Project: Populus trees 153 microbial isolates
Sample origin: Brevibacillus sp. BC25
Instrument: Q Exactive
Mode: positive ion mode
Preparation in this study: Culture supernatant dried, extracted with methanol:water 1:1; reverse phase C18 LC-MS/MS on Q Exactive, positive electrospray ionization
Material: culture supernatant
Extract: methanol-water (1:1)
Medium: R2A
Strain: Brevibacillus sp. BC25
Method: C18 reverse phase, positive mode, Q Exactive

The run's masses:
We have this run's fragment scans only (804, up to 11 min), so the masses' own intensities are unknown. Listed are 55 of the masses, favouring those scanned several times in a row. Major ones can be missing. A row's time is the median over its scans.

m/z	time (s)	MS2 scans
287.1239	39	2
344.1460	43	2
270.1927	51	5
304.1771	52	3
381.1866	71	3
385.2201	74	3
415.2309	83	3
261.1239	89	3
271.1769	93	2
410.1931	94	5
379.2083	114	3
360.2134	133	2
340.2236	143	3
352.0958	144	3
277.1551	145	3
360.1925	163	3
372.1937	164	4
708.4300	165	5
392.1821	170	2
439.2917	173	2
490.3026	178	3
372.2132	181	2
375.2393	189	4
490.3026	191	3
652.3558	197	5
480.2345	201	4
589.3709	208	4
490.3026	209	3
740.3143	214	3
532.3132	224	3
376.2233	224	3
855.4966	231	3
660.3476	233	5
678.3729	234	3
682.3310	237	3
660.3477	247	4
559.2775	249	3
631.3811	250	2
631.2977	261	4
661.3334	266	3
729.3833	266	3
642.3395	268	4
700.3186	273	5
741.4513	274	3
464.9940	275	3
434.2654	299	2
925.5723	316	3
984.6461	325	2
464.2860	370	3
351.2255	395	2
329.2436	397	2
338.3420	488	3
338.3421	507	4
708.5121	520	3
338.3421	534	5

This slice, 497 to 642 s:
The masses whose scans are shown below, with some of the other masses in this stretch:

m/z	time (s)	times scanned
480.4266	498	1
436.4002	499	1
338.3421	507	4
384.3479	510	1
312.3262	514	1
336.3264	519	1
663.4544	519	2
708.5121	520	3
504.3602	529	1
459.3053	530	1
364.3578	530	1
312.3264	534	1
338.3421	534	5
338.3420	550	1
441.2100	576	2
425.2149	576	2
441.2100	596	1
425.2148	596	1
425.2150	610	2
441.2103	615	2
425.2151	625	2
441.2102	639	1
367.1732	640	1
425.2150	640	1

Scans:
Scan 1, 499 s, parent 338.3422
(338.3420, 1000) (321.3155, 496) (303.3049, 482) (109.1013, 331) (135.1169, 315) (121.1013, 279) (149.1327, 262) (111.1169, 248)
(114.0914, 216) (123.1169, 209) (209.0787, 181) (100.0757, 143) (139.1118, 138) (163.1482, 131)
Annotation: Level 3: C22H43NO | [M+H]+ | FA 22:1 amide or isomer. Compound class: fatty acid amide.
Peak assignments:
338.3420 precursor
321.3155 C22H41O+ loss of NH3
303.3049 C22H39+ loss of H2O + NH3
163.1482 C12H19+
149.1327 C11H17+
139.1118 C9H15O+
135.1169 C10H15+
123.1169 C9H15+
121.1013 C9H13+
114.0914 C6H12NO+
111.1169 C8H15+
109.1013 C8H13+

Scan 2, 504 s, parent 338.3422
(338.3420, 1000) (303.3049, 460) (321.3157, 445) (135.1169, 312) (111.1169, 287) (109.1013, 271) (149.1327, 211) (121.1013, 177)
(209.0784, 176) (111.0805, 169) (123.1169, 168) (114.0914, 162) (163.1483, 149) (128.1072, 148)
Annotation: [M+H]+ of C22H43NO. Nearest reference: FA 22:1 amide; the fit is partial. (fatty acid amide).
Peak assignments:
338.3420 precursor
321.3157 C22H41O+ loss of NH3
303.3049 C22H39+ loss of H2O + NH3
163.1483 C12H19+
149.1327 C11H17+
135.1169 C10H15+
128.1072 C7H14NO+
123.1169 C9H15+
121.1013 C9H13+
114.0914 C6H12NO+
111.1169 C8H15+
109.1013 C8H13+

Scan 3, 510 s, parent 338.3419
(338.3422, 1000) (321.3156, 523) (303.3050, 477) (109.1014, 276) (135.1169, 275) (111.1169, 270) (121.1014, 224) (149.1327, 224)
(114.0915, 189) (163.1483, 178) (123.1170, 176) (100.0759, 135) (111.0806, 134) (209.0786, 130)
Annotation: Tentative: FA 22:1 amide (C22H43NO, [M+H]+). Compound class: fatty acid amide.
Peak assignments:
338.3422 precursor
321.3156 C22H41O+ loss of NH3
303.3050 C22H39+ loss of H2O + NH3
163.1483 C12H19+
149.1327 C11H17+
135.1169 C10H15+
123.1170 C9H15+
121.1014 C9H13+
114.0915 C6H12NO+
111.1169 C8H15+
109.1014 C8H13+

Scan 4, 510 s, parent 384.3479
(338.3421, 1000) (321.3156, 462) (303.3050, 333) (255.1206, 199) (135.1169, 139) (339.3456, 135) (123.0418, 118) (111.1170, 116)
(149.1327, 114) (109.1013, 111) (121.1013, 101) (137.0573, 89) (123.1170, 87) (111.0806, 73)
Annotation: C23H46NO3+; most likely C23H45NO3 as [M+H]+. No structure assigned. (p = 0.98).
Peak assignments:
338.3421 C22H44NO+ loss of CH2O2
321.3156 C22H41O+ loss of CH5NO2
303.3050 C22H39+
149.1327 C11H17+
135.1169 C10H15+
123.1170 C9H15+
121.1013 C9H13+
111.1170 C8H15+
111.0806 C7H11O+
109.1013 C8H13+

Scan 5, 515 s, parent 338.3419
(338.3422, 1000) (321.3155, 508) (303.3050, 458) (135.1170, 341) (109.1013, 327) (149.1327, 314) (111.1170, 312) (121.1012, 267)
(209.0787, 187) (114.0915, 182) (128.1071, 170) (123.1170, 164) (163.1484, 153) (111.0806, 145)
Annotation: Level 3: C22H43NO | [M+H]+ | FA 22:1 amide or isomer. (fatty acid amide).
Peak assignments:
338.3422 precursor
321.3155 C22H41O+ loss of NH3
303.3050 C22H39+ loss of H2O + NH3
163.1484 C12H19+
149.1327 C11H17+
135.1170 C10H15+
128.1071 C7H14NO+
123.1170 C9H15+
121.1012 C9H13+
114.0915 C6H12NO+
111.1170 C8H15+
109.1013 C8H13+

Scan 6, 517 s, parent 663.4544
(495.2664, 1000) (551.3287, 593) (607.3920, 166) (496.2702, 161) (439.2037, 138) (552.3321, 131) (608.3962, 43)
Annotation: C42H63O4P, seen as [M+H]+. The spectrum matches Tris(2,4-di-tert-butylphenyl)phosphate, CC(C)(C)c1ccc(OP(=O)(Oc2ccc(C(C)(C)C)cc2C(C)(C)C)Oc2ccc(C(C)(C)C)cc2C(C)(C)C)c(C(C)(C)C)c1 (MSI level 2). Class: Organic phosphoric acids and derivatives.
Peak assignments:
607.3920 C38H56O4P+ loss of C4H8
551.3287 C34H48O4P+
495.2664 C30H40O4P+
439.2037 C26H32O4P+

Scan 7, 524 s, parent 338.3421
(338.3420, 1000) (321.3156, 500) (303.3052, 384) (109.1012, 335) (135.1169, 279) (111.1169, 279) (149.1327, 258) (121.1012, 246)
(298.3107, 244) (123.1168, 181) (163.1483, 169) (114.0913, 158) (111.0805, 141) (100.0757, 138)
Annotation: C22H43NO, [M+H]+: FA 22:1 amide or an isomer (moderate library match). Class: fatty acid amide.
Peak assignments:
338.3420 precursor
321.3156 C22H41O+ loss of NH3
303.3052 C22H39+ loss of H2O + NH3
163.1483 C12H19+
149.1327 C11H17+
135.1169 C10H15+
123.1168 C9H15+
121.1012 C9H13+
114.0913 C6H12NO+
111.1169 C8H15+
109.1012 C8H13+

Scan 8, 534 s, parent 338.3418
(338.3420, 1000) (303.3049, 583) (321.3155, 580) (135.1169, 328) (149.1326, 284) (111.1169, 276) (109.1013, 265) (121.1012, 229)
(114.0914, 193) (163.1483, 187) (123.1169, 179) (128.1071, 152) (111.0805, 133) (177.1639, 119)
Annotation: [M+H]+ of FA 22:1 amide, C22H43NO; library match, given at the level the spectrum supports. Belongs to fatty acid amide.
Peak assignments:
338.3420 precursor
321.3155 C22H41O+ loss of NH3
303.3049 C22H39+ loss of H2O + NH3
177.1639 C13H21+
163.1483 C12H19+
149.1326 C11H17+
135.1169 C10H15+
128.1071 C7H14NO+
123.1169 C9H15+
121.1012 C9H13+
114.0914 C6H12NO+
111.1169 C8H15+
109.1013 C8H13+

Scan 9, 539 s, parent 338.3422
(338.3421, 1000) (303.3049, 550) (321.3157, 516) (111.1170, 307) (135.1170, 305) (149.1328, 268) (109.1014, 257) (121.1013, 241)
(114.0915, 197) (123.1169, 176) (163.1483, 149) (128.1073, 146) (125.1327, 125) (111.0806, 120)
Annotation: [M+H]+ of C22H43NO. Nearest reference: FA 22:1 amide; the fit is partial. Compound class: fatty acid amide.
Peak assignments:
338.3421 precursor
321.3157 C22H41O+ loss of NH3
303.3049 C22H39+ loss of H2O + NH3
163.1483 C12H19+
149.1328 C11H17+
135.1170 C10H15+
128.1073 C7H14NO+
125.1327 C9H17+
123.1169 C9H15+
121.1013 C9H13+
114.0915 C6H12NO+
111.1170 C8H15+
109.1014 C8H13+

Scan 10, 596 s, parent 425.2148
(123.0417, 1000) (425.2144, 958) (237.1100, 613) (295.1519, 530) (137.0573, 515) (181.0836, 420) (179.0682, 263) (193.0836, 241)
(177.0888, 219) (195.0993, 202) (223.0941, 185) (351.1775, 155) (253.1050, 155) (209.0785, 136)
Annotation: C20H34NaO8+; most likely C20H34O8 as [M+Na]+. No structure assigned. (p = 0.92).
Peak assignments:
425.2144 precursor
351.1775 C17H28NaO6+ loss of C3H6O2
295.1519 C14H24NaO5+
253.1050 C11H18NaO5+
237.1100 C11H18NaO4+
223.0941 C10H16NaO4+
209.0785 C9H14NaO4+
195.0993 C9H16NaO3+
193.0836 C9H14NaO3+
181.0836 C8H14NaO3+
179.0682 C8H12NaO3+
177.0888 C9H14NaO2+
137.0573 C6H10NaO2+
123.0417 C5H8NaO2+

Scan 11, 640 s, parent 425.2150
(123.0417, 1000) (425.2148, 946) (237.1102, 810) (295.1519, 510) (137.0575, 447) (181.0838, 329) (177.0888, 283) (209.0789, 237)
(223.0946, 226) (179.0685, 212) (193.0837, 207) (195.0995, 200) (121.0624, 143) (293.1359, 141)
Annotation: C20H34NaO8+; most likely C20H34O8 as [M+Na]+. No structure assigned. (p = 0.91).
Peak assignments:
425.2148 precursor
295.1519 C14H24NaO5+
293.1359 C14H22NaO5+
237.1102 C11H18NaO4+
223.0946 C10H16NaO4+
209.0789 C9H14NaO4+
195.0995 C9H16NaO3+
193.0837 C9H14NaO3+
181.0838 C8H14NaO3+
179.0685 C8H12NaO3+
177.0888 C9H14NaO2+
137.0575 C6H10NaO2+
123.0417 C5H8NaO2+
121.0624 C6H10NaO+

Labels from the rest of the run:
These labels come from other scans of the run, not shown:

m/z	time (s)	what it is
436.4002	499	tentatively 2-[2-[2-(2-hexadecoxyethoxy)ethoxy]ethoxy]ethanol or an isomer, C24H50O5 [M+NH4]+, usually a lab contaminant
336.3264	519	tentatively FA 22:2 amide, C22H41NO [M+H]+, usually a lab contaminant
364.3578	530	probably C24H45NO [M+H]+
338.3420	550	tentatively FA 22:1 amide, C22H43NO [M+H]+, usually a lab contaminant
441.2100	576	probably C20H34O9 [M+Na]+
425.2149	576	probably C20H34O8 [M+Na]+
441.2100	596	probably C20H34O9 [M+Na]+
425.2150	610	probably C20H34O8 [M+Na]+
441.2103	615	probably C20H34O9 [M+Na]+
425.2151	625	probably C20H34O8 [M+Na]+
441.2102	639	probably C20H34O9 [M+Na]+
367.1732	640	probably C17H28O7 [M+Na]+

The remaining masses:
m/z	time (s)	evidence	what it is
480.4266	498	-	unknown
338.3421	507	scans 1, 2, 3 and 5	tentatively FA 22:1 amide or an isomer, C22H43NO [M+H]+, usually a lab contaminant
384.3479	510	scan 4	probably C23H45NO3 [M+H]+
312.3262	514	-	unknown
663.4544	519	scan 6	putatively Tris(2,4-di-tert-butylphenyl)phosphate, C42H63O4P [M+H]+, usually a lab contaminant
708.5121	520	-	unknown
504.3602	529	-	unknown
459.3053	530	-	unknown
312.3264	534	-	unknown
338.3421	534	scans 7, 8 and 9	putatively FA 22:1 amide, C22H43NO [M+H]+, usually a lab contaminant
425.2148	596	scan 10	probably C20H34O8 [M+Na]+
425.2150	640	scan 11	probably C20H34O8 [M+Na]+